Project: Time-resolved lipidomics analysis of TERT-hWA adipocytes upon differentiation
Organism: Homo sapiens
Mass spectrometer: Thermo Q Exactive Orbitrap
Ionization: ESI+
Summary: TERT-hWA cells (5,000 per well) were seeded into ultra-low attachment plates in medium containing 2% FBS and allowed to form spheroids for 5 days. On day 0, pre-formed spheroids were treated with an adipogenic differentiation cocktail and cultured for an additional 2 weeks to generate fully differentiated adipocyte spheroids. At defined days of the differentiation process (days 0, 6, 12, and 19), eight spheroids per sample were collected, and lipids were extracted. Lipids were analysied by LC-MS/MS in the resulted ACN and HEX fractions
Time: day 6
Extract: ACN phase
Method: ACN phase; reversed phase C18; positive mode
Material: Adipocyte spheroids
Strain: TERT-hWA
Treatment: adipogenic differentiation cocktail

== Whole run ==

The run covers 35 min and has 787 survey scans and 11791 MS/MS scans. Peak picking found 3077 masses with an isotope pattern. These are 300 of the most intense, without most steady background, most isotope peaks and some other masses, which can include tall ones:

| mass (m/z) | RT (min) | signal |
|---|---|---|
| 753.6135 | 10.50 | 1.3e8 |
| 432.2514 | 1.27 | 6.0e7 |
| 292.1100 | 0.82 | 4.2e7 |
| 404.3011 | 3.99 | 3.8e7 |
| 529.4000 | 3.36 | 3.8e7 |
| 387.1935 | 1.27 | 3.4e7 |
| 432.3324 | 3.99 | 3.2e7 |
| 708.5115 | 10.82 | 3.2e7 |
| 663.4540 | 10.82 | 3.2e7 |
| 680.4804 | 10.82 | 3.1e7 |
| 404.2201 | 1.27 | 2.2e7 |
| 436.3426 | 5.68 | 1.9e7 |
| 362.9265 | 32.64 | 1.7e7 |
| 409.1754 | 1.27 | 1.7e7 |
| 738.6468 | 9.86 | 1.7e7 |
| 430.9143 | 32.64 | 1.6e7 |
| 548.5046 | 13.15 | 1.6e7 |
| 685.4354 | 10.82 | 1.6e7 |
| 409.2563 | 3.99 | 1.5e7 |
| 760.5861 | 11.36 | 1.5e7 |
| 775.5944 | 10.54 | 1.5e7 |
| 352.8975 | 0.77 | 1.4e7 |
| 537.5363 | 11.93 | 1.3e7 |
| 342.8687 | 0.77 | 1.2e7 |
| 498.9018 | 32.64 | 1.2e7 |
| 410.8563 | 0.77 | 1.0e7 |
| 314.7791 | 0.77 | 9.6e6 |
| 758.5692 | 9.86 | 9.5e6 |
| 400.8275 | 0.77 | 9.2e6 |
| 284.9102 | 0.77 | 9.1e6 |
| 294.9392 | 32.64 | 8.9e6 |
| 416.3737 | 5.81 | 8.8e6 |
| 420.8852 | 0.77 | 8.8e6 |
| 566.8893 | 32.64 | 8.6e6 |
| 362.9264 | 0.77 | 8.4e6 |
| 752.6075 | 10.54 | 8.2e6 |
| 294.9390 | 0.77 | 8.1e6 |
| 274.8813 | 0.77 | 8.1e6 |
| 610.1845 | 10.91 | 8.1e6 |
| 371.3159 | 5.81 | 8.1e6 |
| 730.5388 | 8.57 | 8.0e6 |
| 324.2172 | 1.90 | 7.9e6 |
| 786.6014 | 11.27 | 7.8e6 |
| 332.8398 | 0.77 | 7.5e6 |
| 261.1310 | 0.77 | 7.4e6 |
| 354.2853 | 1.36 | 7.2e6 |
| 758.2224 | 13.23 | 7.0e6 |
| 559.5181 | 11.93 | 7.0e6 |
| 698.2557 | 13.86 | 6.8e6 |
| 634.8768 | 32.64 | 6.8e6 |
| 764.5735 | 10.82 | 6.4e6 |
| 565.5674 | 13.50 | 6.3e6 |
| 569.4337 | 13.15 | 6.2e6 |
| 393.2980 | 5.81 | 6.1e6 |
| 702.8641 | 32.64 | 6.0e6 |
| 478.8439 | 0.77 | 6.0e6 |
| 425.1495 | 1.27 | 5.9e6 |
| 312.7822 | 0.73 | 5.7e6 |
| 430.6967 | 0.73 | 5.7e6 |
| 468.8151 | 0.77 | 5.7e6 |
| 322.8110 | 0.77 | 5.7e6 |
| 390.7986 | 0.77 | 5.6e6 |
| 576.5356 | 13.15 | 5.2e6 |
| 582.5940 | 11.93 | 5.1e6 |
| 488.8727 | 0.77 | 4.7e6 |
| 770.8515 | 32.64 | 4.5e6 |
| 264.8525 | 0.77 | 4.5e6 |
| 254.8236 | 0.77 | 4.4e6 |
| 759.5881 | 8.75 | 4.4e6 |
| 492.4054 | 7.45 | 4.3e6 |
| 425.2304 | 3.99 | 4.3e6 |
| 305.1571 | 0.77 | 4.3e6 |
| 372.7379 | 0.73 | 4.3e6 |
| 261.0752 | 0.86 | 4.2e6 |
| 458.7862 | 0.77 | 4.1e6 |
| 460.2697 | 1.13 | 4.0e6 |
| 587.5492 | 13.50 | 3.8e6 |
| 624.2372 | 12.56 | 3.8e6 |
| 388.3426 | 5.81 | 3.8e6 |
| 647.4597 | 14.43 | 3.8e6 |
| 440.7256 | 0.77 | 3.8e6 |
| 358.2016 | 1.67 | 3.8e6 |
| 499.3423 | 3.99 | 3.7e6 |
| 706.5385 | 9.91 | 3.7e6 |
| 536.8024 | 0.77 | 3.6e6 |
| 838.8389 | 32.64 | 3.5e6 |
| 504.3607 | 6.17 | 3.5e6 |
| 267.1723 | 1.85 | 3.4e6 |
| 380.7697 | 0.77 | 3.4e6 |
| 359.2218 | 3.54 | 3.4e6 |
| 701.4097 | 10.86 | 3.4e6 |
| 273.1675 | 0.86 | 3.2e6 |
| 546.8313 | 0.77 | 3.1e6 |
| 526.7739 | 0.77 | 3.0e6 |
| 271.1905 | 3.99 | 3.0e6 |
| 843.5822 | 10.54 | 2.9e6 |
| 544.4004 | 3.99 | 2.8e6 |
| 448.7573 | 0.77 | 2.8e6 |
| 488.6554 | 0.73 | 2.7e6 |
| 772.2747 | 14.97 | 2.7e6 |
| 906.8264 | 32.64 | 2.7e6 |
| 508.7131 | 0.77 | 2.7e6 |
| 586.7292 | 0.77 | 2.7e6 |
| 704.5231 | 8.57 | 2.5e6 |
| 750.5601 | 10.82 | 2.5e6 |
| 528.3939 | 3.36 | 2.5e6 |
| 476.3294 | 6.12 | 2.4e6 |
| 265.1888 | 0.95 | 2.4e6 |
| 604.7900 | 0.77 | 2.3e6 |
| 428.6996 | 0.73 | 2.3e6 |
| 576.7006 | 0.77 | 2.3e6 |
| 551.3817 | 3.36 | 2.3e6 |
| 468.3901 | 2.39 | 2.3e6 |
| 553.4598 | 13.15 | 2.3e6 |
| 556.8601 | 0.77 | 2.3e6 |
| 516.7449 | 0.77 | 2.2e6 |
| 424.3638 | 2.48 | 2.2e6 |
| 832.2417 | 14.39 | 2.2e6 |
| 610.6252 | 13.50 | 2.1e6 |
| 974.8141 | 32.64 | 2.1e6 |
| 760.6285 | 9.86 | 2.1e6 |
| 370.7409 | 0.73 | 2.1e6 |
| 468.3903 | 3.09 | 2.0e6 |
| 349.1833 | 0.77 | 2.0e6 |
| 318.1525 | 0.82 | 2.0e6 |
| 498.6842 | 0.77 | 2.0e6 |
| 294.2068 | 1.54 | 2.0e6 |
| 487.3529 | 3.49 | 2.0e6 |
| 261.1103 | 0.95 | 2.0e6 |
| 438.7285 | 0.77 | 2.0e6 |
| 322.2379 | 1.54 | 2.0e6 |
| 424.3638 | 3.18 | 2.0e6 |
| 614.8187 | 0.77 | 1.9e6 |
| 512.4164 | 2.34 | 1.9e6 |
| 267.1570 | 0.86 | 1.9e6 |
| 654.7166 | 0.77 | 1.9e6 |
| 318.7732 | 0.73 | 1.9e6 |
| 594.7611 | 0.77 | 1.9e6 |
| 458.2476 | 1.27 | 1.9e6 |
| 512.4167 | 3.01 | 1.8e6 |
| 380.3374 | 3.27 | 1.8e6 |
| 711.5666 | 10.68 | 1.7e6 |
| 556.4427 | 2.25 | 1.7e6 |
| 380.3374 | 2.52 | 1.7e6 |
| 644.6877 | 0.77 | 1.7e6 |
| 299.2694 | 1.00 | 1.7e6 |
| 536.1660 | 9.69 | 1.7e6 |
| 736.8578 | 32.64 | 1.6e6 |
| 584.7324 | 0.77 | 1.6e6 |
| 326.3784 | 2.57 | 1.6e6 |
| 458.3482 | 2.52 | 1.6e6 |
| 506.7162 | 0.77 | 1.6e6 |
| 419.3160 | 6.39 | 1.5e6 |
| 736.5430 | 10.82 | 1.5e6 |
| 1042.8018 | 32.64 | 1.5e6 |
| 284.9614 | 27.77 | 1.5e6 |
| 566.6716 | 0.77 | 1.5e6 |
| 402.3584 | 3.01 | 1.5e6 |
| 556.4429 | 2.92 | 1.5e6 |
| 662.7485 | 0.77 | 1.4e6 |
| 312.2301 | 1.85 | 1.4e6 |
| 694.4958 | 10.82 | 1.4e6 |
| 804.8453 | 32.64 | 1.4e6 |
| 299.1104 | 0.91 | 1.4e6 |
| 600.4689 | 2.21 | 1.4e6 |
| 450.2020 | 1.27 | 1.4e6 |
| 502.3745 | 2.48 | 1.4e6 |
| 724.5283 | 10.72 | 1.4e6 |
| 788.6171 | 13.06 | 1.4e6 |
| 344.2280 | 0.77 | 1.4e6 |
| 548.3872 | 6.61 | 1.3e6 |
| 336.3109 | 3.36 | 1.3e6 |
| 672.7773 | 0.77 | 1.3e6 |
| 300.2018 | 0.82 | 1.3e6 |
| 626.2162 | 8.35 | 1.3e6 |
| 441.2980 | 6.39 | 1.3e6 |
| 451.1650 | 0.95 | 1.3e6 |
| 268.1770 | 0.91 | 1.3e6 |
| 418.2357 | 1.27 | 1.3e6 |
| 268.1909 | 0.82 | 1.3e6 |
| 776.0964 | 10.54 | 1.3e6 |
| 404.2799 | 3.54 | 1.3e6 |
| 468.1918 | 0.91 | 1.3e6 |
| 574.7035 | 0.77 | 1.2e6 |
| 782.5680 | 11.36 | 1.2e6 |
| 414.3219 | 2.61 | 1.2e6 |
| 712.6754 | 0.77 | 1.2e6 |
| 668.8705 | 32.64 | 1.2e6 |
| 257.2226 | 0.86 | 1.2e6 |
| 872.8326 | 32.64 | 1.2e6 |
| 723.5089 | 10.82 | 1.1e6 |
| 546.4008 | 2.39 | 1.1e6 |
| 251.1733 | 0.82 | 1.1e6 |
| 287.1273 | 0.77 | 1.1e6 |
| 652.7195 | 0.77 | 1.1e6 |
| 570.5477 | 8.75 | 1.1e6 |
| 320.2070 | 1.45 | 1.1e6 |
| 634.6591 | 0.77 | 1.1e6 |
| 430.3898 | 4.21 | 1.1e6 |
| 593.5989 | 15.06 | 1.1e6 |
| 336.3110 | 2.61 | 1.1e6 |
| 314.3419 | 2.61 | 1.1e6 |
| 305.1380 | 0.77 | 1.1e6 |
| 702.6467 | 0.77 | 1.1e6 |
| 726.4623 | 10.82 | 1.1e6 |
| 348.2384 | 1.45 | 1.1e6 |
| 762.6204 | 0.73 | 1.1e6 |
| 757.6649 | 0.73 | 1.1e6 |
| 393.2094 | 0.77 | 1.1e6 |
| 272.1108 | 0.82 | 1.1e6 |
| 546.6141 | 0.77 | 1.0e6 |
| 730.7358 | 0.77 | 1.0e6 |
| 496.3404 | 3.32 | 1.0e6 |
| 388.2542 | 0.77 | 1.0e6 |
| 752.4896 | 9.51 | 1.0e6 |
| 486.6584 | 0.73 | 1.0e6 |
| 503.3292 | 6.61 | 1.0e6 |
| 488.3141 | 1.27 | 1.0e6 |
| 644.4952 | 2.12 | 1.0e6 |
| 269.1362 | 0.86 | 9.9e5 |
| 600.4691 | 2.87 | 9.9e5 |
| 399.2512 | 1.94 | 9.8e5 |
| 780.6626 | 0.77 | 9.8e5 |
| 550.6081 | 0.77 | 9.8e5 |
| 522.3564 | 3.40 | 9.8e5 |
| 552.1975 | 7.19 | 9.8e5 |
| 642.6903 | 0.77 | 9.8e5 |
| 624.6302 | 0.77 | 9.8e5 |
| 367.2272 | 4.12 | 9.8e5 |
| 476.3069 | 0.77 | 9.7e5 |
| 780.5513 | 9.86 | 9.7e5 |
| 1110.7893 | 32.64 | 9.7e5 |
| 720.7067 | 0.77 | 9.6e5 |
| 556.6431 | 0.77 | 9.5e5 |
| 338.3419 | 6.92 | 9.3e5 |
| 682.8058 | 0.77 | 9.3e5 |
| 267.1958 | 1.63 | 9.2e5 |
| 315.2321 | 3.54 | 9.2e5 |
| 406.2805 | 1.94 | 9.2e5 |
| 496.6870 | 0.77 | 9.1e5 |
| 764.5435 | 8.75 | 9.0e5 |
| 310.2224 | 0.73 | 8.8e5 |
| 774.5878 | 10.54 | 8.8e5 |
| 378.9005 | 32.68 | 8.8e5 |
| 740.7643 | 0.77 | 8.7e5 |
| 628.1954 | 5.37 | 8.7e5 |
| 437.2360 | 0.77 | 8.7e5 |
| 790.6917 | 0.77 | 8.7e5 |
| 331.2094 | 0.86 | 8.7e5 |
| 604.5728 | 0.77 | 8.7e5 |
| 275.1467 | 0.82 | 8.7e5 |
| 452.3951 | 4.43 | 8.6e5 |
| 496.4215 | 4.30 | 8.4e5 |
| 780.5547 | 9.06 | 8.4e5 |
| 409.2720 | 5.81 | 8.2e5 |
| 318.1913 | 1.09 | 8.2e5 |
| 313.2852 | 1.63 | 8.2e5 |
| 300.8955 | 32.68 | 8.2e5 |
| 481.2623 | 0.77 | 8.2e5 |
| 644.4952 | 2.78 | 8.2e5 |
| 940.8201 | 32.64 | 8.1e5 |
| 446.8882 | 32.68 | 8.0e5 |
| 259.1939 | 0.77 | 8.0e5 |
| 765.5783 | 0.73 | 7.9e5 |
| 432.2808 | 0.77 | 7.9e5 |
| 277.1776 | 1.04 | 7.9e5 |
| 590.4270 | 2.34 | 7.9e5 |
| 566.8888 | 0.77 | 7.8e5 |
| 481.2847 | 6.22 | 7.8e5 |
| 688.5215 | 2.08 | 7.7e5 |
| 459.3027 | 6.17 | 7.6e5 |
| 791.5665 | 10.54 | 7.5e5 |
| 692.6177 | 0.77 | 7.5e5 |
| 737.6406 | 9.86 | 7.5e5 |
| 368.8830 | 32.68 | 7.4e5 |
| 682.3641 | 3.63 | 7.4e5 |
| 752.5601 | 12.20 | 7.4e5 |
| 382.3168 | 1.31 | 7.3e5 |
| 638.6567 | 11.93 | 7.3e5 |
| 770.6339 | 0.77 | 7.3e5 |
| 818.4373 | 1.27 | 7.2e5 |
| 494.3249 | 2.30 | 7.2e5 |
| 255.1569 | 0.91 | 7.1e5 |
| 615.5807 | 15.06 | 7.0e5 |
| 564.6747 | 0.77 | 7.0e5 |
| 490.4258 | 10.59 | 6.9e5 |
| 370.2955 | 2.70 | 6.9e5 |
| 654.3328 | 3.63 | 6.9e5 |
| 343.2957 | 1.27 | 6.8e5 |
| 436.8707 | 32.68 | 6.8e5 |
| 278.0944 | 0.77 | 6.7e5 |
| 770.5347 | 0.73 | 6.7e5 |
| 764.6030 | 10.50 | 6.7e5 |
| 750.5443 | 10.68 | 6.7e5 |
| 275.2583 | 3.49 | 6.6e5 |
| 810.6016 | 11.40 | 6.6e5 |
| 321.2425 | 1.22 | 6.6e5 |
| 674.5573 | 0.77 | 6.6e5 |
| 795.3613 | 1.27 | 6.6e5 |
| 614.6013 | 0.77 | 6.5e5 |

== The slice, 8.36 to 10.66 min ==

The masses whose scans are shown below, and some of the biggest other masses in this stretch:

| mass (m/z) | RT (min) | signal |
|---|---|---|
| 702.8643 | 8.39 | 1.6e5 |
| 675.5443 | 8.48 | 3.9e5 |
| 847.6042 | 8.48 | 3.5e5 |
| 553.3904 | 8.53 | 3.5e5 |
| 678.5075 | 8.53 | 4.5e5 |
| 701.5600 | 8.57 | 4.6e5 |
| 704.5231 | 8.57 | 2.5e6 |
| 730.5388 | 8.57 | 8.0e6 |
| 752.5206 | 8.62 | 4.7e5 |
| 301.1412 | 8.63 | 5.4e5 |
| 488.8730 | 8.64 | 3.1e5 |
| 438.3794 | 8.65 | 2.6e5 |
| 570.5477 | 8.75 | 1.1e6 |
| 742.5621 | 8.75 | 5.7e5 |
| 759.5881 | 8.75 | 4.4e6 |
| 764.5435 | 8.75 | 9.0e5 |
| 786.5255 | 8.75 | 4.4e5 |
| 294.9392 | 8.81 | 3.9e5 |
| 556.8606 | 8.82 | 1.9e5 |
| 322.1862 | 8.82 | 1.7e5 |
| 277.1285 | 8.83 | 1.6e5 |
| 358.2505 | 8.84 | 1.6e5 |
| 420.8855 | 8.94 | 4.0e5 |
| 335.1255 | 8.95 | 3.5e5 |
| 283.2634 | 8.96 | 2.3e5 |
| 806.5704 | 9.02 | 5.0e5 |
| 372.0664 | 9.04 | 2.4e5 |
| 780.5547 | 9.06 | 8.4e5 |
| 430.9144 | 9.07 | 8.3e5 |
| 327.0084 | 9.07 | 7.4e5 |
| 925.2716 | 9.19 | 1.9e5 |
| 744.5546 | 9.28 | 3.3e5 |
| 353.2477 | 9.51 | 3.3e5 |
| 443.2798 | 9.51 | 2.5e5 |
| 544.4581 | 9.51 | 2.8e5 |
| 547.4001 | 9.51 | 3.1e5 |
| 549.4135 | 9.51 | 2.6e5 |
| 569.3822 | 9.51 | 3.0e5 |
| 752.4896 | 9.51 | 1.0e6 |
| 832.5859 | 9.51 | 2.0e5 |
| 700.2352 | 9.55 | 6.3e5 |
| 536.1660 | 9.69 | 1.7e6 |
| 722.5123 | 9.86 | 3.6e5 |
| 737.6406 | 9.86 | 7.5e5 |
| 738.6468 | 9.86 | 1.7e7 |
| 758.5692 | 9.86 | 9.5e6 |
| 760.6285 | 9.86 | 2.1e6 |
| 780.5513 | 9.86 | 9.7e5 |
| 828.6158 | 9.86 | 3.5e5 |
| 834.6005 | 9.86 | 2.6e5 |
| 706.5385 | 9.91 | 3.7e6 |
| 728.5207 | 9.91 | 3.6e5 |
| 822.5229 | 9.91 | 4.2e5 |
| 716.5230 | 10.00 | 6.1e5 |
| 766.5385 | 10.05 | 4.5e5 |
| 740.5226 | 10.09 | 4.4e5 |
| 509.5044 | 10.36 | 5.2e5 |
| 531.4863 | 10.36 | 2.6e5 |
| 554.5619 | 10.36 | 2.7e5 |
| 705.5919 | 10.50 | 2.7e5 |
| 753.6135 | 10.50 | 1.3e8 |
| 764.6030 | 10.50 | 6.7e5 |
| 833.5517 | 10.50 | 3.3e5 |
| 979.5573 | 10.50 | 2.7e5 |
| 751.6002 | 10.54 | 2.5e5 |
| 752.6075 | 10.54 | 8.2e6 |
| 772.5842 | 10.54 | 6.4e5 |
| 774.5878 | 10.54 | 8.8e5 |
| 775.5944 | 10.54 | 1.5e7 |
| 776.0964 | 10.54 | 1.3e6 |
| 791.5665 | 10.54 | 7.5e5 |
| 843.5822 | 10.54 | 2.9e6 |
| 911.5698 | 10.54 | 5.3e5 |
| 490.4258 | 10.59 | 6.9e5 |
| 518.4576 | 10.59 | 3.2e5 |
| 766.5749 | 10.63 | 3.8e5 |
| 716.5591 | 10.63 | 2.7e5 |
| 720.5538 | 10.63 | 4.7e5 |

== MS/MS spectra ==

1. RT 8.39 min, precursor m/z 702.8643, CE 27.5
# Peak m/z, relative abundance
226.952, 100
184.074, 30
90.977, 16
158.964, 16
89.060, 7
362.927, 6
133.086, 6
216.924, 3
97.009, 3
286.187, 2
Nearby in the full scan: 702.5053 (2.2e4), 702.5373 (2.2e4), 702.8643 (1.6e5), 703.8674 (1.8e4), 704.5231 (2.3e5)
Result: Small ions: 133.086 C6H13O3+, 89.060 C4H9O2+.

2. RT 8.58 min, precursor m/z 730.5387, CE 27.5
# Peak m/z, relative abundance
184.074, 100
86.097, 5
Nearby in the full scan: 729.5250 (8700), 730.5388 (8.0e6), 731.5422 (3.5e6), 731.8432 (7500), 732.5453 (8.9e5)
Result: Composition C40H77NO8P+; not identified further. Estimated probability 1.00. Class: Glycerophospholipids.
Assigned peaks:
  86.097 C5H12N+
  184.074 C5H15NO4P+

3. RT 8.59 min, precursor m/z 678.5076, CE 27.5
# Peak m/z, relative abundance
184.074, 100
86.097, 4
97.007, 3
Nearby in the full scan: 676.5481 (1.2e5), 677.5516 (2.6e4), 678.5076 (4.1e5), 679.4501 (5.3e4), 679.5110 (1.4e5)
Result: Likely formula C36H72NO8P ([M+H]+, ion C36H73NO8P+). Estimated probability 1.00. Class: Glycerophospholipids.
Assigned peaks:
  184.074 C5H15NO4P+

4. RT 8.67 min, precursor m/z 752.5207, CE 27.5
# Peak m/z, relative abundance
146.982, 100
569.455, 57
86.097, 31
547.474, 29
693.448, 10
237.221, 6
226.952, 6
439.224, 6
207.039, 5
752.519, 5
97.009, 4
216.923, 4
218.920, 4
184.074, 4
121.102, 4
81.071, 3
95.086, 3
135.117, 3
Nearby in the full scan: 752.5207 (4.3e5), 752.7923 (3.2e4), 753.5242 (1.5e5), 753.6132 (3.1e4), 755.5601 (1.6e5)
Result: Composition C40H76NNaO8P+; not identified further. Estimated probability 0.93. Class: Glycerophospholipids.
Assigned peaks:
  86.097 C5H12N+
  146.982 C2H5NaO4P+
  207.039 C5H13NaO5P+
  237.221 C16H29O+
  439.224 C21H37NaO6P+
  547.474 C35H63O4+
  693.448 C37H67NaO8P+ loss of C3H9N
  752.519 precursor

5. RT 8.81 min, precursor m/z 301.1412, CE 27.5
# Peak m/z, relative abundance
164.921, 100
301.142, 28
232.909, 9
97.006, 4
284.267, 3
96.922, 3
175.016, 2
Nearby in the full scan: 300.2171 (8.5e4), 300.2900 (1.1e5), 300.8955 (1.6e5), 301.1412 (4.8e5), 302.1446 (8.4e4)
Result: Composition C16H22NaO4+; not identified further. This ion alone may not settle the call. Some main peaks are unassigned, so the spectrum may be mixed.

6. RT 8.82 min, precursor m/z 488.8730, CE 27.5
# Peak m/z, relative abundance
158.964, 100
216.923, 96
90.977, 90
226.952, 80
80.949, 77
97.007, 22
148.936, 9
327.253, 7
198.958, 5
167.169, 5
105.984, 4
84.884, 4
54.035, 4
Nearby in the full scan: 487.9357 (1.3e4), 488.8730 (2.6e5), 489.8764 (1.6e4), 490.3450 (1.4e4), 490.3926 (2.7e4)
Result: Reads as inorganic or metal-containing ion. Estimated probability 0.80.

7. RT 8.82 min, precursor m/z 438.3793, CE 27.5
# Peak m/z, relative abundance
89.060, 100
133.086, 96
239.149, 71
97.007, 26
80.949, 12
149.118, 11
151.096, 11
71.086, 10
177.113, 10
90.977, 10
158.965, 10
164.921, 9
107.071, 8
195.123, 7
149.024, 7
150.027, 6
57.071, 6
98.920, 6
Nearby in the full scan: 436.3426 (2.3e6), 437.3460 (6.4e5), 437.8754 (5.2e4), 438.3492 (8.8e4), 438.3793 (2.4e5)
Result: Likely formula C23H48O6 ([M+NH4]+, ion C23H52NO6+). Estimated probability 0.90. Class: Organooxygen compounds.
Assigned peaks:
  57.071 C4H9+
  71.086 C5H11+
  107.071 C4H11O3+
  149.118 C7H17O3+
  151.096 C6H15O4+
  195.123 C8H19O5+
  239.149 C10H23O6+

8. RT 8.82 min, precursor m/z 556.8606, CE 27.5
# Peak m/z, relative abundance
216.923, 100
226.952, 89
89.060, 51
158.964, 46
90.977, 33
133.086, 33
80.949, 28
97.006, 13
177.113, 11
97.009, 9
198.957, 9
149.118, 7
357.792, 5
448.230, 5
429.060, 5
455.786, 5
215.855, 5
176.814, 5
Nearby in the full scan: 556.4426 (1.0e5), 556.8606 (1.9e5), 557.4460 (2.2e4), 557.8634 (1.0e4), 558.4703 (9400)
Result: Reads as inorganic or metal-containing ion. Estimated probability 0.80.

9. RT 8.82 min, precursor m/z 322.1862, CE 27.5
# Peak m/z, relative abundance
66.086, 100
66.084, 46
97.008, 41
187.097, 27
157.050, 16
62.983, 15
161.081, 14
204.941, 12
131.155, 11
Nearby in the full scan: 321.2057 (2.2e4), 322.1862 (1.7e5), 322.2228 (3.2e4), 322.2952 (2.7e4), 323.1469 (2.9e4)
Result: Small ions: 161.081 C7H13O4+, 131.155 C7H19N2+.

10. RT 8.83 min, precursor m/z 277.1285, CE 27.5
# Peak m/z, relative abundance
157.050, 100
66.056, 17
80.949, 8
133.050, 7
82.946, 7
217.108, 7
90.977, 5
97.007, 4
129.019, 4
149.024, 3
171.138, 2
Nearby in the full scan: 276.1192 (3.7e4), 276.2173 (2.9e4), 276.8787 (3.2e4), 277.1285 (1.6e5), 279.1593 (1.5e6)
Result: Likely Triethyl citrate, CCOC(=O)CC(O)(CC(=O)OCC)C(=O)OCC (C12H20O7, [M+H]+). Estimated probability 0.86. Class: Carboxylic acids and derivatives.
Candidates for C12H20O7 [M+H]+, with the chance of each:
  Triethyl citrate, CCOC(=O)CC(O)(CC(=O)OCC)C(=O)OCC 86%
  something else 14%
Assigned peaks:
  133.050 C5H9O4+
  157.050 C7H9O4+
  217.108 C10H17O5+ loss of C2H4O2

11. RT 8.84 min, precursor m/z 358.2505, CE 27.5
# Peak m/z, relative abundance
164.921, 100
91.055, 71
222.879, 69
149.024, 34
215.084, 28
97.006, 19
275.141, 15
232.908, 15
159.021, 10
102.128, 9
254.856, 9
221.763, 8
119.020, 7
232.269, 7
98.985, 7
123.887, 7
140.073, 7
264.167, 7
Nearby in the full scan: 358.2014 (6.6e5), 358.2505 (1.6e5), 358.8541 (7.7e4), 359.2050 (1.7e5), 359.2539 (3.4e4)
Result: Small ions: 102.128 C6H16N+, 91.055 C7H7+. Possible markers: 91.055 (benzyl or tropylium). The spectrum may be mixed.

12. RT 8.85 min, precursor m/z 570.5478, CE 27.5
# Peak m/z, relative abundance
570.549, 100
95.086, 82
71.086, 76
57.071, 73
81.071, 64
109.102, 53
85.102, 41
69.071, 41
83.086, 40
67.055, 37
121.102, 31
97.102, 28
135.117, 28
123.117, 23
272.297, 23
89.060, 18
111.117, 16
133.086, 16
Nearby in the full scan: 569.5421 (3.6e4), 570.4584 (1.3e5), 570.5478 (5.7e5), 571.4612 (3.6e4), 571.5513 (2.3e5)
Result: Best ion formula, uncertain: C35H72NO4+. This spectrum alone may not be enough to confirm it. Estimated probability 0.52.
Assigned peaks:
  57.071 C4H9+
  67.055 C5H7+
  69.071 C5H9+
  71.086 C5H11+
  81.071 C6H9+
  83.086 C6H11+
  85.102 C6H13+
  95.086 C7H11+
  97.102 C7H13+
  109.102 C8H13+
  111.117 C8H15+
  121.102 C9H13+
  123.117 C9H15+
  135.117 C10H15+
  570.549 precursor

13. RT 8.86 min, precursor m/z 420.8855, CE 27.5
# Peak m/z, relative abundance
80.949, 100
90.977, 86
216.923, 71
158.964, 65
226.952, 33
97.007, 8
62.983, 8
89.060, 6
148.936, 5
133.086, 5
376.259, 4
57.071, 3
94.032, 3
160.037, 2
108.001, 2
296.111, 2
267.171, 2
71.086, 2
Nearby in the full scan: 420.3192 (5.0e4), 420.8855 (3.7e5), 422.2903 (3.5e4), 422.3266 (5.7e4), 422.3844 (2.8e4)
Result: Reads as inorganic or metal-containing ion. Estimated probability 0.80.

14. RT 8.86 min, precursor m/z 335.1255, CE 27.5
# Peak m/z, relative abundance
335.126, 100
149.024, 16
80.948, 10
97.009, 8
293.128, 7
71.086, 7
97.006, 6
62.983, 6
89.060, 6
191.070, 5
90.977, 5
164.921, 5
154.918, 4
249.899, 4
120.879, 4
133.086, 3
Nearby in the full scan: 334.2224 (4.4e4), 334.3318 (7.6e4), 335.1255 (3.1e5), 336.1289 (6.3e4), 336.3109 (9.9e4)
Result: Composition C19H20NaO4+; not identified further. This ion alone may not settle the call.

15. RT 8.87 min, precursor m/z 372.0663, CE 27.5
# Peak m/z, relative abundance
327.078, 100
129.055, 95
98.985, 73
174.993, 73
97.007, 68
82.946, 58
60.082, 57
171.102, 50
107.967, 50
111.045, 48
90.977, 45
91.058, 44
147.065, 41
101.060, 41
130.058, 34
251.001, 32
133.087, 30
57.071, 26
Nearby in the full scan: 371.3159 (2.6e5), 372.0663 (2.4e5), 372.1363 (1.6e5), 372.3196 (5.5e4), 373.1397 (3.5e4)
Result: Small ions: 171.102 C9H15O3+, 147.065 C6H11O4+, 133.087 C6H13O3+, 129.055 C6H9O3+, 111.045 C6H7O2+, 101.060 C5H9O2+. Possible markers: 133.087 (polyethylene glycol unit). The spectrum may be mixed.

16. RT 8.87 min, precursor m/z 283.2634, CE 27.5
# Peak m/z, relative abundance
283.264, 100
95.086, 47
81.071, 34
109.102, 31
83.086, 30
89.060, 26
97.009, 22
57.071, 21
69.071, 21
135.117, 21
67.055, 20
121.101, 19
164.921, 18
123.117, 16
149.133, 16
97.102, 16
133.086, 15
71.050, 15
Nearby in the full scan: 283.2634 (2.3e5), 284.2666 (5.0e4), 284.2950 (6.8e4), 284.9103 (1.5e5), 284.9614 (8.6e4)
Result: Likely formula C18H34O2 ([M+H]+, ion C18H35O2+). Estimated probability 0.78.
Assigned peaks:
  57.071 C4H9+
  67.055 C5H7+
  69.071 C5H9+
  71.050 C4H7O+
  81.071 C6H9+
  83.086 C6H11+
  95.086 C7H11+
  97.102 C7H13+
  109.102 C8H13+
  121.101 C9H13+
  123.117 C9H15+
  135.117 C10H15+
  149.133 C11H17+
  283.264 precursor

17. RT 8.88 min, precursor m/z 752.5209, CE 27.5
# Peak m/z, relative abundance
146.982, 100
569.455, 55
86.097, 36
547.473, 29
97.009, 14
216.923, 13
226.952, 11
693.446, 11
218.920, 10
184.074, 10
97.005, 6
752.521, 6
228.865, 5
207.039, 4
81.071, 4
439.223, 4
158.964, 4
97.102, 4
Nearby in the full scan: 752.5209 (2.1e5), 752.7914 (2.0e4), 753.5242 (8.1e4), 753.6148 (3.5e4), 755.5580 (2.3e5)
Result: Composition C40H76NNaO8P+; not identified further. Estimated probability 0.93. Class: Glycerophospholipids.
Assigned peaks:
  81.071 C6H9+
  86.097 C5H12N+
  146.982 C2H5NaO4P+
  207.039 C5H13NaO5P+
  439.223 C21H37NaO6P+
  547.473 C35H63O4+
  752.521 precursor

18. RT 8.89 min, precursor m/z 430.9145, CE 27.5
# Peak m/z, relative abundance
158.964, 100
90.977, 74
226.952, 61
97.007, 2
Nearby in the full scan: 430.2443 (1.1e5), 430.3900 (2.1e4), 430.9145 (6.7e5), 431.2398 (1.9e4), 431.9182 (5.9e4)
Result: Reads as salt cluster ion. Estimated probability 0.84.

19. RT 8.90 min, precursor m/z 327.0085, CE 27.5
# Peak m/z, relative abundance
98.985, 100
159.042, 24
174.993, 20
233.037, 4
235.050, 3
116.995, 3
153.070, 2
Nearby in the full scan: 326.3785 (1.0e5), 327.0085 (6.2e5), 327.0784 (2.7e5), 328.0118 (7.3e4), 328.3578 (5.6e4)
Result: Best ion formula, uncertain: C9H19Cl3O4P+.

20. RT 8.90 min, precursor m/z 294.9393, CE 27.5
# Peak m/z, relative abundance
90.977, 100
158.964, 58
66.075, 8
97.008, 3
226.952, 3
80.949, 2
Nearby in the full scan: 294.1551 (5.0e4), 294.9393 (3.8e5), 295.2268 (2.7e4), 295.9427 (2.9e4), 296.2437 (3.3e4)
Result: Reads as salt cluster ion. Estimated probability 0.80.

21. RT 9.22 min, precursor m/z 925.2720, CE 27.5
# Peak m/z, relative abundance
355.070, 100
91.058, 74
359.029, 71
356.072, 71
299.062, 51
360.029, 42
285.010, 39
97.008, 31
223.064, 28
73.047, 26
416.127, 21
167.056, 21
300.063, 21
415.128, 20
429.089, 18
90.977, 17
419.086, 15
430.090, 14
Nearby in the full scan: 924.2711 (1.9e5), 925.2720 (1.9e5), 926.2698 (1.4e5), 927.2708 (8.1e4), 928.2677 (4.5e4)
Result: Reads as siloxane background ion. Estimated probability 0.95.

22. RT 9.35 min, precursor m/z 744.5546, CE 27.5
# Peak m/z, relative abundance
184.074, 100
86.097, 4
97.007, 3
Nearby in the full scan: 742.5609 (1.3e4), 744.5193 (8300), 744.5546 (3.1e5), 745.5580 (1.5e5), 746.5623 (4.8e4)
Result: Composition C41H79NO8P+; not identified further. Estimated probability 1.00. Class: Glycerophospholipids.
Assigned peaks:
  86.097 C5H12N+
  184.074 C5H15NO4P+

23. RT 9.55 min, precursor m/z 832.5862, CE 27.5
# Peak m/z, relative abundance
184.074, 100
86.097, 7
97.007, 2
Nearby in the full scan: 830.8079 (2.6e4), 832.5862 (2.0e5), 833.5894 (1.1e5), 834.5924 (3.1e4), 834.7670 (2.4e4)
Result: Level 3: PC 40:7 | C48H82NO8P | [M+H]+. Sum composition; the individual chains are not resolved.
Assigned peaks:
  86.097 C5H12N+
  184.074 C5H15NO4P+

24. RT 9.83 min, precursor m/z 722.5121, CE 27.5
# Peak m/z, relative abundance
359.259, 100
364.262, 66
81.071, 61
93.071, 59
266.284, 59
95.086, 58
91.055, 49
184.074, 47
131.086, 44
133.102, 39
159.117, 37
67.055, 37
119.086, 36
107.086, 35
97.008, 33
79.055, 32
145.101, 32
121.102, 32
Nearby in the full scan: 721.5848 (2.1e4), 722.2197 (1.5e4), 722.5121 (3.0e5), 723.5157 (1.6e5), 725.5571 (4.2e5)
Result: Composition C41H73NO7P+; not identified further. Estimated probability 1.00. Class: Glycerophospholipids.
Assigned peaks:
  67.055 C5H7+
  79.055 C6H7+
  81.071 C6H9+
  91.055 C7H7+
  93.071 C7H9+
  95.086 C7H11+
  107.086 C8H11+
  119.086 C9H11+
  121.102 C9H13+
  131.086 C10H11+
  133.102 C10H13+
  145.101 C11H13+
  159.117 C12H15+
  184.074 C5H15NO4P+
  266.284 C18H36N+
  359.259 C23H35O3+
  364.262 C18H39NO4P+

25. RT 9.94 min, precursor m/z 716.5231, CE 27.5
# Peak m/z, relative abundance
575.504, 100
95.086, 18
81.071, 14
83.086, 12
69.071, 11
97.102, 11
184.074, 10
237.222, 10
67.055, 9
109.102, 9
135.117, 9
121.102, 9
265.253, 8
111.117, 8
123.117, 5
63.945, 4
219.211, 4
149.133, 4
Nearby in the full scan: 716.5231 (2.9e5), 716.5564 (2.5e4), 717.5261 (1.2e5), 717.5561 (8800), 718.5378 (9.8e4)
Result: Composition C39H75NO8P+; not identified further. Estimated probability 1.00. Class: Glycerophospholipids.
Assigned peaks:
  67.055 C5H7+
  69.071 C5H9+
  81.071 C6H9+
  83.086 C6H11+
  95.086 C7H11+
  97.102 C7H13+
  109.102 C8H13+
  111.117 C8H15+
  121.102 C9H13+
  123.117 C9H15+
  135.117 C10H15+
  149.133 C11H17+
  184.074 C5H15NO4P+
  219.211 C16H27+
  237.222 C16H29O+
  265.253 C18H33O+
  575.504 C37H67O4+

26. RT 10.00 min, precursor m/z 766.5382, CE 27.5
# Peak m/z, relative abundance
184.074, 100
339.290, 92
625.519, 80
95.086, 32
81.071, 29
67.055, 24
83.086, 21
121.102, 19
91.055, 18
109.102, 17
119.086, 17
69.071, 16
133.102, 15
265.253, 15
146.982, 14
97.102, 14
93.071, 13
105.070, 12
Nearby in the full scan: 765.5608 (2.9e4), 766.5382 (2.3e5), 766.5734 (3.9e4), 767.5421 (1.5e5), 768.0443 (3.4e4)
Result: Composition C43H77NO8P+; not identified further. Estimated probability 1.00. Class: Glycerophospholipids.
Assigned peaks:
  67.055 C5H7+
  69.071 C5H9+
  81.071 C6H9+
  83.086 C6H11+
  91.055 C7H7+
  93.071 C7H9+
  95.086 C7H11+
  97.102 C7H13+
  105.070 C8H9+
  109.102 C8H13+
  119.086 C9H11+
  121.102 C9H13+
  133.102 C10H13+
  184.074 C5H15NO4P+
  265.253 C18H33O+
  339.290 C21H39O3+

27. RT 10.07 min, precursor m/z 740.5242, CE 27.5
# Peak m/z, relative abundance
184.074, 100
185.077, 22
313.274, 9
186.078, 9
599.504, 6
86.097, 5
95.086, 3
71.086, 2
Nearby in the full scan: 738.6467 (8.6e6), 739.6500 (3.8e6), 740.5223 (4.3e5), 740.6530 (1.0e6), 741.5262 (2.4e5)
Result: Composition C41H75NO8P+; not identified further. Estimated probability 1.00. Class: Glycerophospholipids.
Assigned peaks:
  86.097 C5H12N+
  184.074 C5H15NO4P+
  313.274 C19H37O3+
  599.504 C39H67O4+

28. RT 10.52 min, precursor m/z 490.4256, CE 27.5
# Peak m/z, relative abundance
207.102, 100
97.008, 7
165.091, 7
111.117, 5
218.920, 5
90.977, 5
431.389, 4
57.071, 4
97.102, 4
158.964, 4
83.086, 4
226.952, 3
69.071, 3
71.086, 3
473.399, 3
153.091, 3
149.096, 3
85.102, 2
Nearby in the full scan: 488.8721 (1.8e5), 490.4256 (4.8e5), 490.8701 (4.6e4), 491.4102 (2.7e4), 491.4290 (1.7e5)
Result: Formula C31H52O3, ion [M+NH4]+. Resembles alpha-TOCHOPHERYL ACETATE (CC(=O)Oc1c(C)c(C)c2c(c1C)CCC(C)(CCCC(C)CCCC(C)CCCC(C)C)O2) but not peak for peak; possibly an isomer. Branching and double-bond position are not determined by this spectrum. (Lipids and lipid-like molecules > Prenol lipids).
Assigned peaks:
  57.071 C4H9+
  69.071 C5H9+
  71.086 C5H11+
  83.086 C6H11+
  85.102 C6H13+
  97.102 C7H13+
  111.117 C8H15+
  149.096 C10H13O+
  153.091 C9H13O2+
  165.091 C10H13O2+
  207.102 C12H15O3+
  431.389 C29H51O2+ loss of C2H5NO

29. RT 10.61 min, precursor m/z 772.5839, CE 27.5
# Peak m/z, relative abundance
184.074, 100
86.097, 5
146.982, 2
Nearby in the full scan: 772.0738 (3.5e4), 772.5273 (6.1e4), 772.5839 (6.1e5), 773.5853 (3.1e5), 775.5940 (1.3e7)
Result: Likely formula C43H82NO8P ([M+H]+, ion C43H83NO8P+). Estimated probability 0.99. Class: Glycerophospholipids.
Assigned peaks:
  86.097 C5H12N+
  184.074 C5H15NO4P+

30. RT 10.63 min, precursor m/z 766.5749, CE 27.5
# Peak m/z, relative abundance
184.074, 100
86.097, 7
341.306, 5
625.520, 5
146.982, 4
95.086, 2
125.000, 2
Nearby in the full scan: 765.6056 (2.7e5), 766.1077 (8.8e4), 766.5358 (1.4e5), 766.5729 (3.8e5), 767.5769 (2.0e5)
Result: Composition C44H81NO7P+; not identified further. Estimated probability 1.00. Class: Glycerophospholipids.
Assigned peaks:
  86.097 C5H12N+
  184.074 C5H15NO4P+
  341.306 C21H41O3+
  625.520 C41H69O4+

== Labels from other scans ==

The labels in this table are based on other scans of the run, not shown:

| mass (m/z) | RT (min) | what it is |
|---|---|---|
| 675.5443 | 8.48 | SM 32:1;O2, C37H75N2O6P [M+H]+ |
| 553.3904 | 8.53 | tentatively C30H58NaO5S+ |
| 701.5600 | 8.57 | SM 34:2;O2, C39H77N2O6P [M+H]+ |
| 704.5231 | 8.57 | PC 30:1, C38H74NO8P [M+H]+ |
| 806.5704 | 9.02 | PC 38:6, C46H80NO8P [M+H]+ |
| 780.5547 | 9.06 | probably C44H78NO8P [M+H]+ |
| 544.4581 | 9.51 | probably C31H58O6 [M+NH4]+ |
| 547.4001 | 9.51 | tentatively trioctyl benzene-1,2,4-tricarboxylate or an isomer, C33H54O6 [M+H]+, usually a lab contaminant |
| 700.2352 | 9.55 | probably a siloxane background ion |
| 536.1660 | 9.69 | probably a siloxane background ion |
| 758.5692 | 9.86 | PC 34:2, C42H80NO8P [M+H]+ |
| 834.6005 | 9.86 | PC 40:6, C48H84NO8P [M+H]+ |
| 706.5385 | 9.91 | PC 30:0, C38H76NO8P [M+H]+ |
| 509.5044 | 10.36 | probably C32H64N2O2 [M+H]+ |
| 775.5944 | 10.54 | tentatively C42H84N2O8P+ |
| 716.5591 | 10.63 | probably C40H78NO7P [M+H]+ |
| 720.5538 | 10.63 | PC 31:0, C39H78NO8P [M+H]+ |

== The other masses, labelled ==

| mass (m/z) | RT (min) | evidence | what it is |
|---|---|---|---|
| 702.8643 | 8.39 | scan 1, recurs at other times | unknown (perhaps background, or a peak's tail) |
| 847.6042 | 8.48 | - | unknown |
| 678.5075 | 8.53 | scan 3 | probably C36H72NO8P [M+H]+ |
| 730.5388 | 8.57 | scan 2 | C40H77NO8P+ |
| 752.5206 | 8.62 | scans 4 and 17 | C40H76NNaO8P+ |
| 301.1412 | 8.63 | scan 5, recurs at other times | probably C16H22NaO4+ (the spectrum may be mixed) (perhaps background, or a peak's tail) |
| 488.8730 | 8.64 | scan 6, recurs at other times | probably an inorganic or metal-containing ion (perhaps background, or a peak's tail) |
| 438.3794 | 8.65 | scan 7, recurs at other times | probably C23H48O6 [M+NH4]+ (perhaps background, or a peak's tail) |
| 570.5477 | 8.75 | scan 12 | tentatively C35H72NO4+ |
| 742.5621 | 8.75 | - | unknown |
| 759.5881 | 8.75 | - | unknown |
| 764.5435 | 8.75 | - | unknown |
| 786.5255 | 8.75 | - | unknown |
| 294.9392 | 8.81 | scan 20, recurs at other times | probably a salt cluster ion (perhaps background, or a peak's tail) |
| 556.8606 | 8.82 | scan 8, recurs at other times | probably an inorganic or metal-containing ion (perhaps background, or a peak's tail) |
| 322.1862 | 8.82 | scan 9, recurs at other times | unknown (perhaps background, or a peak's tail) |
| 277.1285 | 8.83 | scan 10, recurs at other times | likely Triethyl citrate, C12H20O7 [M+H]+, usually a lab contaminant (perhaps background, or a peak's tail) |
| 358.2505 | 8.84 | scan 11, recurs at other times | unknown (perhaps background, or a peak's tail) |
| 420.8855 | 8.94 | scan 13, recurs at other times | probably an inorganic or metal-containing ion (perhaps background, or a peak's tail) |
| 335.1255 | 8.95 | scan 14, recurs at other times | probably C19H20NaO4+ (perhaps background, or a peak's tail) |
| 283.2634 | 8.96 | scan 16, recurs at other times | probably C18H34O2 [M+H]+ (perhaps background, or a peak's tail) |
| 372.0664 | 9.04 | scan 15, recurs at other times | unknown (perhaps background, or a peak's tail) |
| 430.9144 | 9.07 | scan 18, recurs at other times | probably a salt cluster ion (perhaps background, or a peak's tail) |
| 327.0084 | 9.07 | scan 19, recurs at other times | tentatively C9H19Cl3O4P+ (perhaps background, or a peak's tail) |
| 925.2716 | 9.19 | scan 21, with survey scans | probably an isotope peak of 924.2711 |
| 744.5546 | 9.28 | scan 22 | C41H79NO8P+ |
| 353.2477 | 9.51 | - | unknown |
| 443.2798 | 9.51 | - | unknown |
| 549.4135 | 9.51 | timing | probably [M+Na]+ of the molecule that gives 544.4581 (C31H58O6) |
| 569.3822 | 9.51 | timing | probably [M+Na]+ of the molecule that gives 547.4001 (tentatively trioctyl benzene-1,2,4-tricarboxylate or an isomer), usually a lab contaminant |
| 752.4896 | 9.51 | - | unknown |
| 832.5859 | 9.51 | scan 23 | PC 40:7, C48H82NO8P [M+H]+ |
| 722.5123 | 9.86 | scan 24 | C41H73NO7P+ |
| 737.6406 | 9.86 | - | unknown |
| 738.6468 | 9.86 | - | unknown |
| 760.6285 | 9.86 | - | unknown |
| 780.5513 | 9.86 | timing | probably [M+Na]+ of the molecule that gives 758.5692 (PC 34:2) |
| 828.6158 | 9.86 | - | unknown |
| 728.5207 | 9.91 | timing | probably [M+Na]+ of the molecule that gives 706.5385 (PC 30:0) |
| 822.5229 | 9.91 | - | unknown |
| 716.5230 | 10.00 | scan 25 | C39H75NO8P+ |
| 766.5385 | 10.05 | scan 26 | C43H77NO8P+ |
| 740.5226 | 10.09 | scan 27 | C41H75NO8P+ |
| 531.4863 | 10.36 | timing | probably [M+Na]+ of the molecule that gives 509.5044 (C32H64N2O2) |
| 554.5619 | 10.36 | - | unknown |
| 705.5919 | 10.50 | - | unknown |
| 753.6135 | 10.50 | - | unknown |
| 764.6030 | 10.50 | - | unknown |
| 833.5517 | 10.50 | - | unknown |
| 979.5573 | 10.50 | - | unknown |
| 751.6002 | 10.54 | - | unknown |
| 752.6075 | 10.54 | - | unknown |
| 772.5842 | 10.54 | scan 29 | probably C43H82NO8P [M+H]+ |
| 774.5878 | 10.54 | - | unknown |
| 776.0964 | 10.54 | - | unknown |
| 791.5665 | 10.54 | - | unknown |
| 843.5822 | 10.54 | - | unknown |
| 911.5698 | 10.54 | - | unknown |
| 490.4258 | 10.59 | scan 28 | tentatively alpha-TOCHOPHERYL ACETATE or an isomer, C31H52O3 [M+NH4]+ |
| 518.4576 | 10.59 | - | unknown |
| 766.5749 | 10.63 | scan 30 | C44H81NO7P+ |

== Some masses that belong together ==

- At 9.51 min, 2 masses probably come from one molecule, tentatively trioctyl benzene-1,2,4-tricarboxylate or an isomer (C33H54O6), usually a lab contaminant: 547.4001 [M+H]+ and 569.3822 [M+Na]+.
- At 9.51 min, 2 masses probably come from one molecule, C31H58O6: 544.4581 [M+NH4]+ and 549.4135 [M+Na]+.
- At 9.86 min, 2 masses probably come from one molecule, PC 34:2 (C42H80NO8P): 758.5692 [M+H]+ and 780.5513 [M+Na]+.
- At 9.91 min, 2 masses probably come from one molecule, PC 30:0 (C38H76NO8P): 706.5385 [M+H]+ and 728.5207 [M+Na]+.
- At 10.36 min, 2 masses probably come from one molecule, C32H64N2O2: 509.5044 [M+H]+ and 531.4863 [M+Na]+.